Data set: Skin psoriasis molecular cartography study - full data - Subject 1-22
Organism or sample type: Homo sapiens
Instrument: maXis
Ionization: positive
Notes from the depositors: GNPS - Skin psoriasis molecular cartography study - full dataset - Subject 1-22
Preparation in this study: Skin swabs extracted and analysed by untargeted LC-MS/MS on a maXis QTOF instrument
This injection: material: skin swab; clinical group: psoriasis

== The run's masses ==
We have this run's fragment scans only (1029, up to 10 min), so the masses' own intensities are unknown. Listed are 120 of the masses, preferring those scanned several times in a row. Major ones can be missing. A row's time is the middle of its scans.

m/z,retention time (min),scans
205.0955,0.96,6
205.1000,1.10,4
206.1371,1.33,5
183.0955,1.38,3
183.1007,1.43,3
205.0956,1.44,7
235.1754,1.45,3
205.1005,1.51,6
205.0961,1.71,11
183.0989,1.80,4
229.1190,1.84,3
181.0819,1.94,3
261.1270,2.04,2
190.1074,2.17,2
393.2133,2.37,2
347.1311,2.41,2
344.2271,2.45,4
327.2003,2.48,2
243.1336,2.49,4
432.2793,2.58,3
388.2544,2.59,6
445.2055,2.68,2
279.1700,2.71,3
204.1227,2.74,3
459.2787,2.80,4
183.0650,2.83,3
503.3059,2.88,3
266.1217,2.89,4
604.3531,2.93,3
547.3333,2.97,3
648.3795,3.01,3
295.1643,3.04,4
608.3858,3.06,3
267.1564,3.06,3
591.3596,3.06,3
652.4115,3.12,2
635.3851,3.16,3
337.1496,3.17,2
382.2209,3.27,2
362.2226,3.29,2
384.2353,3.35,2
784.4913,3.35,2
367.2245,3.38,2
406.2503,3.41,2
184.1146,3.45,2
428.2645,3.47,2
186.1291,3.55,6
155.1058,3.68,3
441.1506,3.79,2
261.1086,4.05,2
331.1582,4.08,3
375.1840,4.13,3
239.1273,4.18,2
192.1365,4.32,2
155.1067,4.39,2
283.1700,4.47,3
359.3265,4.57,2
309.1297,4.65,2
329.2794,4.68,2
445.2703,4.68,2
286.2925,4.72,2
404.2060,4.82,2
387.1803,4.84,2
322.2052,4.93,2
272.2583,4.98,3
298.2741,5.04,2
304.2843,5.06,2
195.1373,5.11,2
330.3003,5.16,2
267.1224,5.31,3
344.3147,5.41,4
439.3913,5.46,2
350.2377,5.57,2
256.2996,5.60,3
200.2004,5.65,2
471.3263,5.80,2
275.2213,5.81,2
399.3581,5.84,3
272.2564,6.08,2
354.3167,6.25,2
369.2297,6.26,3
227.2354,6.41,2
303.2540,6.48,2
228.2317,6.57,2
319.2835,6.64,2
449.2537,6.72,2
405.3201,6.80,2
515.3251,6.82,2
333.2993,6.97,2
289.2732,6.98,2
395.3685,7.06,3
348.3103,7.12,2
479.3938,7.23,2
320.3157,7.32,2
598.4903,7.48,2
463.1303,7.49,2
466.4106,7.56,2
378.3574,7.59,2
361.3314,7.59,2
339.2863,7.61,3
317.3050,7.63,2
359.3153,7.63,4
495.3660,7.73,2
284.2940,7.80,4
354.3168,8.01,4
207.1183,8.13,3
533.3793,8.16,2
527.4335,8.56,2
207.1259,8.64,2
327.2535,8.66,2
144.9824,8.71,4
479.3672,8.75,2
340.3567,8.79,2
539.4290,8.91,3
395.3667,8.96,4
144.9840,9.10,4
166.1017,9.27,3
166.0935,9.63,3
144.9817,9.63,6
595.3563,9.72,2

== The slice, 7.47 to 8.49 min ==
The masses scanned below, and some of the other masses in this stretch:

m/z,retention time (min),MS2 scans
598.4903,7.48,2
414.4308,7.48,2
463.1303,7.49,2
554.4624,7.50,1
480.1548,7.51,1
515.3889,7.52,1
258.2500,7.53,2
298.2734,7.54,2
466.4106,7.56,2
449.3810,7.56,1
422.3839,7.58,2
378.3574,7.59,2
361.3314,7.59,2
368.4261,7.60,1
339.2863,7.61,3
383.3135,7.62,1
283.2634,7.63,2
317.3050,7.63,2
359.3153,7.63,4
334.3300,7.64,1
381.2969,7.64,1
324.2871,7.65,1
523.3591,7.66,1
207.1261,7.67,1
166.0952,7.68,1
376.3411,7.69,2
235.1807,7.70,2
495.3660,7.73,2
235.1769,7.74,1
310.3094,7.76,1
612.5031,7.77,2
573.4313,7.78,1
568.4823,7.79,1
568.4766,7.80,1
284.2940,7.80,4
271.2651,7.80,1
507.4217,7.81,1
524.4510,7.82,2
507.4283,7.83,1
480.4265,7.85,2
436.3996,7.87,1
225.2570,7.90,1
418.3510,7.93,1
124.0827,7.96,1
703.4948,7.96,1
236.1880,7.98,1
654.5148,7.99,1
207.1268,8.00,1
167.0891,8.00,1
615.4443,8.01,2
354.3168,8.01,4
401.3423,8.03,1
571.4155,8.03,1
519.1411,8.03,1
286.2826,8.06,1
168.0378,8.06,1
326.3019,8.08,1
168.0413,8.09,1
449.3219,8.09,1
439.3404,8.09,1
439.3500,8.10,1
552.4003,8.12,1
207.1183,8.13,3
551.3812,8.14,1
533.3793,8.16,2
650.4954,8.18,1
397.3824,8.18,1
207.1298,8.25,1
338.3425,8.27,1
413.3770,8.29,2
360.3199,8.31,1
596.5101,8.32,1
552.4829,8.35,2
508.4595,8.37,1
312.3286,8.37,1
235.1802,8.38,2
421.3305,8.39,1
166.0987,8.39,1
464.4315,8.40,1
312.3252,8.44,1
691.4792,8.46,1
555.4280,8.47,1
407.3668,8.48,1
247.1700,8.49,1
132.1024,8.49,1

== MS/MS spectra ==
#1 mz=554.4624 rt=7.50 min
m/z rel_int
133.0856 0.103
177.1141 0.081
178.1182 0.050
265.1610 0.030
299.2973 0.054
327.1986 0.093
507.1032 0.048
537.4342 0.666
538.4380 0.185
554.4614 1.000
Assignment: Composition C29H64NO8+; not identified further. This ion alone may not settle the call.
Annotated peaks:
- 327.1986 C14H31O8+
- 537.4342 C29H61O8+ (loss of NH3)
- 554.4614 C29H64NO8+ precursor

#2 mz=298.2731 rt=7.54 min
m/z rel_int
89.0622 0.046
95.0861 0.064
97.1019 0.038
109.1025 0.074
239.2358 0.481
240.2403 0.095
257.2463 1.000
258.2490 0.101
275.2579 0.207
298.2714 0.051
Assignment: Composition C18H36NO2+; not identified further.
Annotated peaks:
- 95.0861 C7H11+
- 239.2358 C16H31O+ (loss of C2H5NO)
- 257.2463 C16H33O2+ (loss of C2H3N)
- 298.2714 C18H36NO2+ precursor

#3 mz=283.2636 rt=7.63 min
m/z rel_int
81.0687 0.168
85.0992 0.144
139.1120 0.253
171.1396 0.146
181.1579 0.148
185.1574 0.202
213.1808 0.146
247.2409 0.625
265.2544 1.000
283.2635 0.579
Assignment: Composition C18H35O2+; not identified further.
Annotated peaks:
- 81.0687 C6H9+
- 139.1120 C9H15O+
- 181.1579 C12H21O+
- 247.2409 C18H31+ (loss of 2 H2O)
- 265.2544 C18H33O+ (loss of H2O)
- 283.2635 C18H35O2+ precursor

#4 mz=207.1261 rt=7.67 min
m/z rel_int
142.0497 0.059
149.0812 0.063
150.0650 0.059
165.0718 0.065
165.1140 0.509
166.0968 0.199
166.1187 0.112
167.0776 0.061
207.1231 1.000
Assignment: Composition C10H15N4O+; not identified further.
Annotated peaks:
- 149.0812 C7H9N4+ (loss of C3H6O)
- 150.0650 C7H8N3O+ (loss of C3H7N)
- 165.1140 C8H13N4+ (loss of C2H2O)
- 166.0968 C8H12N3O+ (loss of C2H3N)
- 207.1231 C10H15N4O+ precursor

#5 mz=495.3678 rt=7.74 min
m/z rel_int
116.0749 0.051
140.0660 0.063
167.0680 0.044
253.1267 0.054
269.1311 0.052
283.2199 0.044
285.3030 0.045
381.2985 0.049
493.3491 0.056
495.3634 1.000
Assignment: Tentative composition C27H52NaO6+. This ion alone may not settle the call.

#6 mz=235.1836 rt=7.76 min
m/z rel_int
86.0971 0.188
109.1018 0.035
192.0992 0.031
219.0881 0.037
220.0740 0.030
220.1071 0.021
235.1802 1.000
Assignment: Ranked ion formulas (unconfirmed): C11H27N2OS+ 0.16. Low-mass fragments fit 86.0971 C5H12N+.

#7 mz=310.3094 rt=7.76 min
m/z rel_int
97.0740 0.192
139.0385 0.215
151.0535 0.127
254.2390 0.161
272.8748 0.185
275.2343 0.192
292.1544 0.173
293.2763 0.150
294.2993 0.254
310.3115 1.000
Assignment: Tentative composition C20H40NO+. This scan alone may not settle the call.

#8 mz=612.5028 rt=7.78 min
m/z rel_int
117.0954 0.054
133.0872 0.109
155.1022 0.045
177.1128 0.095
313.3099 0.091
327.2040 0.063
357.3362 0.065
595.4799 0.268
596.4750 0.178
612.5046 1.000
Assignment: Tentative composition C32H70NO9+.
Annotated peaks:
- 313.3099 C20H41O2+
- 595.4799 C32H67O9+ (loss of NH3)
- 596.4750 C31H66NO9+ (loss of CH4)
- 612.5046 C32H70NO9+ precursor

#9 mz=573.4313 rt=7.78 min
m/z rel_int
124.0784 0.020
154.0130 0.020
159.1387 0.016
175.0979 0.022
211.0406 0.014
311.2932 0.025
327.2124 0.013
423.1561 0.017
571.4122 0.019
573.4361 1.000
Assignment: Tentative composition C30H62NaO8+. This ion alone may not settle the call.

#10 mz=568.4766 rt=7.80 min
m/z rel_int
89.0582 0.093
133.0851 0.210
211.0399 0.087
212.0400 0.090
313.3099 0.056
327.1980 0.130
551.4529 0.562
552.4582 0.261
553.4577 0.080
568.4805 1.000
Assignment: Tentative composition C30H66NO8+. This scan alone may not settle the call.
Candidates for C30H62O8 [M+NH4]+, with the chance of each:
- 0.27 CCCCCCCCCCCCCCCCOCCOCCOCCOCCOCCOCCOCCO
- 0.73 other
Annotated peaks:
- 551.4529 C30H63O8+ (loss of NH3)
- 568.4805 C30H66NO8+ precursor

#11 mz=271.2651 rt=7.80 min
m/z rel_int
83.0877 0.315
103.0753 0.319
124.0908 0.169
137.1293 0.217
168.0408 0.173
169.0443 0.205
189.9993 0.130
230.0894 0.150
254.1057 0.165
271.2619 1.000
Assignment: Tentative composition C17H35O2+. This scan alone may not settle the call.

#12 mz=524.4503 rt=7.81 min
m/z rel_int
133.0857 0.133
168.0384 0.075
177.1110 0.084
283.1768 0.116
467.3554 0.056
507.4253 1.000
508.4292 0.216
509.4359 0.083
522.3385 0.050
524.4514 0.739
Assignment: Ion C28H62NO7+, likely [M+NH4]+ of C28H58O7; structure open. Likely class: Organooxygen compounds. This scan alone may not settle the call.
Candidates for C28H58O7 [M+NH4]+, with the chance of each:
- 0.47 CCCCCCCCCCCCCCCCOCCOCCOCCOCCOCCOCCO
- 0.53 other
Annotated peaks:
- 507.4253 C28H59O7+ (loss of NH3)
- 524.4514 C28H62NO7+ precursor

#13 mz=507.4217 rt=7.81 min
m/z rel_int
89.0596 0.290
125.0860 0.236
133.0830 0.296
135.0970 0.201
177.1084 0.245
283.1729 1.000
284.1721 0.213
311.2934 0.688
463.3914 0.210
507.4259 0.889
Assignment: Appears at about the same time as scan 12, and the two masses fit one molecule, C28H58O7, as [M+NH4]+ there and [M+H]+ here. That would make the ion C28H59O7+.

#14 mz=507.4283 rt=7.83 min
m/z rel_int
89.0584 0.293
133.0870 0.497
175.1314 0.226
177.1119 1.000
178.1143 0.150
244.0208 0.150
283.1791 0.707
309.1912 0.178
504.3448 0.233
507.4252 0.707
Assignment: Comes out with scan 12, and the two masses fit one molecule, C28H58O7, as [M+NH4]+ there and [M+H]+ here. The ion is then C28H59O7+.
Candidates for C28H58O7 [M+H]+, with the chance of each:
- 0.35 CCCCCCCCCCCCCCCCOCCOCCOCCOCCOCCOCCO
- 0.65 other
Annotated peaks:
- 175.1314 C9H19O3+
- 309.1912 C14H29O7+
- 507.4252 C28H59O7+ precursor

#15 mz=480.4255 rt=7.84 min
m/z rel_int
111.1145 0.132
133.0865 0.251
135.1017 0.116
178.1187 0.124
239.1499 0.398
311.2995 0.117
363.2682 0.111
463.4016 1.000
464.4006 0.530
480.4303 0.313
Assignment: Tentative composition C26H58NO6+. This ion alone may not settle the call.
Annotated peaks:
- 135.1017 C6H15O3+
- 239.1499 C10H23O6+
- 463.4016 C26H55O6+ (loss of NH3)
- 480.4303 C26H58NO6+ precursor

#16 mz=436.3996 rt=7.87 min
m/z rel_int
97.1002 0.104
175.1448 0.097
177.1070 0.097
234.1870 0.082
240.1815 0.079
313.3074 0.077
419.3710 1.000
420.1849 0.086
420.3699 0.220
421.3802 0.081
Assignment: Composition C24H54NO5+; not identified further. Likely class: Organooxygen compounds. This scan alone may not settle the call.
Annotated peaks:
- 97.1002 C7H13+
- 419.3710 C24H51O5+ (loss of NH3)
- 420.3699 C23H50NO5+ (loss of CH4)

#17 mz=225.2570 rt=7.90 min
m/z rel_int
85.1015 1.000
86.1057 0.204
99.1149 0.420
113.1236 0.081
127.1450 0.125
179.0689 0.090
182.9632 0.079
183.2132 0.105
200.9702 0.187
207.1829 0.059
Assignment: Composition C16H33+; not identified further. This scan alone may not settle the call.

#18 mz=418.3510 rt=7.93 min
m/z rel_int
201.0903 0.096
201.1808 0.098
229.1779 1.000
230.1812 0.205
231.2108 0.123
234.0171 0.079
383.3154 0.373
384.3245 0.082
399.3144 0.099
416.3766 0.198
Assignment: Tentative composition C23H48NO5+.
Annotated peaks:
- 229.1779 C13H25O3+
- 383.3154 C23H43O4+ (loss of H2O + NH3)

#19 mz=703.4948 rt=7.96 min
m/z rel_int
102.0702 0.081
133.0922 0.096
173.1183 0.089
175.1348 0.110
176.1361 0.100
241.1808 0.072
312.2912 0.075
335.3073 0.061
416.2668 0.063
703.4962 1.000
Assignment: Tentative composition C36H72NaO11+. This ion alone may not settle the call.

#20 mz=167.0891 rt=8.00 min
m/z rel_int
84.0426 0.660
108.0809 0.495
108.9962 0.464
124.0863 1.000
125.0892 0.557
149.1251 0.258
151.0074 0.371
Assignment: Tentative composition C9H12NO2+. The selected precursor is its M+1 isotope peak.

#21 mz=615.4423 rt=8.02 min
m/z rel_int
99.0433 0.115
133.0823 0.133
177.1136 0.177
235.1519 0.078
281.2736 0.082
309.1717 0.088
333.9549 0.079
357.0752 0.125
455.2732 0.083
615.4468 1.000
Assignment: Composition C32H64NaO9+; not identified further. This ion alone may not settle the call.

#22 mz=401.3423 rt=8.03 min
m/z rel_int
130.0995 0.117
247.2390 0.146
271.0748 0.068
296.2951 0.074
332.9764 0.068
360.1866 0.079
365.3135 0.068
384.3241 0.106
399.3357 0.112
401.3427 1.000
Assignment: Composition C27H45O2+; not identified further. This scan alone may not settle the call.

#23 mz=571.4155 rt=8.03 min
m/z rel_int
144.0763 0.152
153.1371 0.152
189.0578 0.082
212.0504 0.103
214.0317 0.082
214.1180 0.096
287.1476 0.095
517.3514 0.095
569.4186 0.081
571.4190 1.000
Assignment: Composition C30H60NaO8+; not identified further. This ion alone may not settle the call.

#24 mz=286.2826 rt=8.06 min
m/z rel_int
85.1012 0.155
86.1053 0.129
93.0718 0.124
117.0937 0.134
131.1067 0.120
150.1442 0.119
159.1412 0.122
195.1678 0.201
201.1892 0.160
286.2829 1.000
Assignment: Low-mass fragments fit 85.1012 C6H13+.

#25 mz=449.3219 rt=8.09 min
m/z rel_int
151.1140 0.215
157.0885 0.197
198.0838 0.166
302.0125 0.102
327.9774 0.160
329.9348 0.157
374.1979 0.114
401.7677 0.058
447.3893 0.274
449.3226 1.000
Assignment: Tentative composition C25H46NaO5+. This ion alone may not settle the call.

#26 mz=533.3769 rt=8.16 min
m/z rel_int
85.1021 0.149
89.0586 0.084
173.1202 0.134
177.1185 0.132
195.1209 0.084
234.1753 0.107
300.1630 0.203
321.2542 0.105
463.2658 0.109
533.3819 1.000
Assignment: Low-mass fragments fit 89.0586 C4H9O2+, 85.1021 C6H13+.

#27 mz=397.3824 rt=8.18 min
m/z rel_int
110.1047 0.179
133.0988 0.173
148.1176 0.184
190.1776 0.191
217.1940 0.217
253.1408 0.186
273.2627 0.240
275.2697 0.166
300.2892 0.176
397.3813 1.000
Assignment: Tentative composition C29H49+. Much of the strong signal is not assigned to this ion.

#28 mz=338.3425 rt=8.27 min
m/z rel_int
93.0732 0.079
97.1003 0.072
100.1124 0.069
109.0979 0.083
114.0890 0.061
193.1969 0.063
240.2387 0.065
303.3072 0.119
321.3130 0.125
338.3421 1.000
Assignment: Ion C22H44NO+, likely [M+H]+ of C22H43NO; structure open.

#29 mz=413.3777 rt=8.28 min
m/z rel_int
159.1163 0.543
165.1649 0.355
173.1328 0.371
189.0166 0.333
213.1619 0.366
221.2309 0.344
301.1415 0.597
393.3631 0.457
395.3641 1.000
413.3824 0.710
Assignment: Composition C29H49O+; not identified further.

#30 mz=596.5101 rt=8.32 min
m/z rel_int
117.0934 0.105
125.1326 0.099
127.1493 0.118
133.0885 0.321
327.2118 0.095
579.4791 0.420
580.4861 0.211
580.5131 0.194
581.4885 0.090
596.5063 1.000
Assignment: Tentative composition C32H70NO8+.

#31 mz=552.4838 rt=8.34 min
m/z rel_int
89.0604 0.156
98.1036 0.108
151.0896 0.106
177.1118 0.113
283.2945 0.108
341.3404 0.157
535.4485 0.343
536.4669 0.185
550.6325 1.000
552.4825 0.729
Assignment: Tentative composition C30H66NO7+. This scan alone may not settle the call.

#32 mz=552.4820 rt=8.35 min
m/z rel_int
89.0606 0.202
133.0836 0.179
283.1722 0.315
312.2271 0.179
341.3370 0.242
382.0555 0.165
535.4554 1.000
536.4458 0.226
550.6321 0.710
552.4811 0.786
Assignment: Tentative composition C30H66NO7+. This scan alone may not settle the call.

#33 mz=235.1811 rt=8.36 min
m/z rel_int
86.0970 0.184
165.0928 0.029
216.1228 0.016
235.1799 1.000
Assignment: Ion C14H23N2O+, likely [M+H]+ of C14H22N2O; structure open.
Annotated peaks:
- 86.0970 C5H12N+
- 235.1799 C14H23N2O+ precursor

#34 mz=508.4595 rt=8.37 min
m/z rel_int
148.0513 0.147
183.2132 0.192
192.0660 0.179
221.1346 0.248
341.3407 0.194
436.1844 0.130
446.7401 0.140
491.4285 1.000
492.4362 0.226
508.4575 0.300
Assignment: Tentative composition C28H62NO6+. This scan alone may not settle the call.

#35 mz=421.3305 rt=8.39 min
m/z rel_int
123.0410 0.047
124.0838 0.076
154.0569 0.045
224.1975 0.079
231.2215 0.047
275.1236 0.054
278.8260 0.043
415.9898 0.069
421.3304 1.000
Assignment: Composition C26H45O4+; not identified further. This scan alone may not settle the call.

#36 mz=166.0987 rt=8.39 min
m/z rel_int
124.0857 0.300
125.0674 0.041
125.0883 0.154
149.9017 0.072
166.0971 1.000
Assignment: Tentative composition C8H12N3O+. This scan alone may not settle the call.
Annotated peaks:
- 124.0857 C6H10N3+ (loss of C2H2O)
- 166.0971 C8H12N3O+ precursor

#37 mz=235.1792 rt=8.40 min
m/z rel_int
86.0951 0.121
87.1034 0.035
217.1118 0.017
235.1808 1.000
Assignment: Ion C14H23N2O+, likely [M+H]+ of C14H22N2O; structure open.
Annotated peaks:
- 86.0951 C5H12N+
- 235.1808 C14H23N2O+ precursor

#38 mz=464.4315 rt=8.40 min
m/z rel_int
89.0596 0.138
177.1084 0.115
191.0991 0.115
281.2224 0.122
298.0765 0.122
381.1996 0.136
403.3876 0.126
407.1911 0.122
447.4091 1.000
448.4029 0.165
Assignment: Tentative composition C26H58NO5+. This scan alone may not settle the call.

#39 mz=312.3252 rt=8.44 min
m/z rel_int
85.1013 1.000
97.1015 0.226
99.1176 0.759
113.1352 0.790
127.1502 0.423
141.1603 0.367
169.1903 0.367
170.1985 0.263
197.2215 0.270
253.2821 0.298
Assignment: Tentative composition C20H42NO+. This scan alone may not settle the call. Much of the strong signal is not assigned to this ion.

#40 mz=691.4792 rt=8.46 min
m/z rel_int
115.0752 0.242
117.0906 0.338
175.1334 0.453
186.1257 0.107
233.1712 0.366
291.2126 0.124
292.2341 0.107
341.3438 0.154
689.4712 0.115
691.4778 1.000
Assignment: Not annotated.

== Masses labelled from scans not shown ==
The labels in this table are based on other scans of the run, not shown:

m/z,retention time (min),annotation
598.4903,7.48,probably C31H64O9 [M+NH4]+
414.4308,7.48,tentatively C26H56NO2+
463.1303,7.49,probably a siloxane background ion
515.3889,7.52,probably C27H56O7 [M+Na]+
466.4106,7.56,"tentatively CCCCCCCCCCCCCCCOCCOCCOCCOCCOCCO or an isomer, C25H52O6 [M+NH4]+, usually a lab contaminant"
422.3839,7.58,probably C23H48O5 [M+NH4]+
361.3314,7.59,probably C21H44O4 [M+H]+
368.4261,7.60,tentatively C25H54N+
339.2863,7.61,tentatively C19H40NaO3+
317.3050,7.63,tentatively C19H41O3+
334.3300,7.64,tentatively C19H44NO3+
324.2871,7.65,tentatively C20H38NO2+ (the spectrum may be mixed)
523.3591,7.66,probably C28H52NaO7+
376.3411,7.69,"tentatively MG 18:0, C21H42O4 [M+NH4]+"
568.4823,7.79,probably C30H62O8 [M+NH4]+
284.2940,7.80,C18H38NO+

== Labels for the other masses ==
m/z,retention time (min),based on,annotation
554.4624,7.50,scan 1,probably C29H64NO8+
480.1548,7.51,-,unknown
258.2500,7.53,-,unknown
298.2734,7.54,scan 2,C18H36NO2+
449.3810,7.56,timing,"probably [M+H]+ of the molecule that gives 466.4106 (tentatively CCCCCCCCCCCCCCCOCCOCCOCCOCCOCCO or an isomer), usually a lab contaminant"
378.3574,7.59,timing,probably [M+NH4]+ of the molecule that gives 361.3314 (C21H44O4)
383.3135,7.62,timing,probably [M+Na]+ of the molecule that gives 361.3314 (C21H44O4)
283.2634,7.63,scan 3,C18H35O2+
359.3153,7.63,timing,probably [M+H]+ of the molecule that gives 376.3411 (tentatively MG 18:0)
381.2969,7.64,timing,probably [M+Na]+ of the molecule that gives 376.3411 (tentatively MG 18:0)
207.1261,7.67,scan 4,C10H15N4O+
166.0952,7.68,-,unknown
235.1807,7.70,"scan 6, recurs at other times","unknown (perhaps background, or a peak's tail)"
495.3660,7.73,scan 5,tentatively C27H52NaO6+
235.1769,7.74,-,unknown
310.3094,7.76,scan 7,tentatively C20H40NO+
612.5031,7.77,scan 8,"tentatively C32H70NO9+, in a PEG-type series, so probably a contaminant"
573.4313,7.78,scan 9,tentatively C30H62NaO8+
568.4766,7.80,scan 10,"tentatively C30H66NO8+, in a PEG-type series, so probably a contaminant"
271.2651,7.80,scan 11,tentatively C17H35O2+
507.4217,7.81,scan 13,tentatively C28H59O7+ (the spectrum may be mixed)
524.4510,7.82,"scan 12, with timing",probably [M+NH4]+ of the molecule that gives 507.4283 (C28H58O7)
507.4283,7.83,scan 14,probably C28H58O7 [M+H]+
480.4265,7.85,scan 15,"tentatively C26H58NO6+, in a PEG-type series, so probably a contaminant"
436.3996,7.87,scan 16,"probably C24H54NO5+, in a PEG-type series, so probably a contaminant"
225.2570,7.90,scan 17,probably C16H33+
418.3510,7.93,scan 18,tentatively C23H48NO5+
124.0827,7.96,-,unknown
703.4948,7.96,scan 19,tentatively C36H72NaO11+
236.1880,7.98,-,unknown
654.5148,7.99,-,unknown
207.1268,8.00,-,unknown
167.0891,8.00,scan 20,perhaps an isotope peak of C9H12NO2+
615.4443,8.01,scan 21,probably C32H64NaO9+
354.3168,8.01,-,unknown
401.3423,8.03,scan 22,probably C27H45O2+
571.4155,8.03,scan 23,probably C30H60NaO8+
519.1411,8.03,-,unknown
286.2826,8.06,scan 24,unknown
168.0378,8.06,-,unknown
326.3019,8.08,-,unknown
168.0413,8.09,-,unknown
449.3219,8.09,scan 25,tentatively C25H46NaO5+
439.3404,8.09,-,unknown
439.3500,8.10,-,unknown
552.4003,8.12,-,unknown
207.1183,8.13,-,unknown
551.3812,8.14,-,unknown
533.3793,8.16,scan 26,unknown
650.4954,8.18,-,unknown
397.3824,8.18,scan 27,tentatively C29H49+ (the spectrum may be mixed)
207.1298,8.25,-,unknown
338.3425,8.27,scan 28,probably C22H43NO [M+H]+
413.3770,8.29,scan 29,probably C29H49O+
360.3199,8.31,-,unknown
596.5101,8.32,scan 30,tentatively C32H70NO8+
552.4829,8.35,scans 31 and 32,tentatively C30H66NO7+
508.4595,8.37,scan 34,tentatively C28H62NO6+
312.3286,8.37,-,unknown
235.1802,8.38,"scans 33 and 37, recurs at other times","probably C14H22N2O [M+H]+ (perhaps background, or a peak's tail)"
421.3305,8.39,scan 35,probably C26H45O4+
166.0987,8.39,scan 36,tentatively C8H12N3O+
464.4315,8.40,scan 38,tentatively C26H58NO5+
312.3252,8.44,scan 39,tentatively C20H42NO+ (the spectrum may be mixed)
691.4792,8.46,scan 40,unknown
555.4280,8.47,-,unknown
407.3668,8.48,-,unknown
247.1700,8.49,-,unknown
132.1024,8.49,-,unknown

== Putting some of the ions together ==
- At 7.56 min, 2 masses probably come from one molecule, tentatively CCCCCCCCCCCCCCCOCCOCCOCCOCCOCCO or an isomer (C25H52O6), usually a lab contaminant: 466.4106 [M+NH4]+ and 449.3810 [M+H]+.
- At 7.59 min, 3 masses probably come from one molecule, C21H44O4: 361.3314 [M+H]+, 383.3135 [M+Na]+ and 378.3574 [M+NH4]+.
- At 7.69 min, 3 masses probably come from one molecule, tentatively MG 18:0 (C21H42O4): 376.3411 [M+NH4]+, 359.3153 [M+H]+ and 381.2969 [M+Na]+.
- At 7.83 min, 2 masses probably come from one molecule, C28H58O7: 507.4283 [M+H]+ and 524.4510 [M+NH4]+.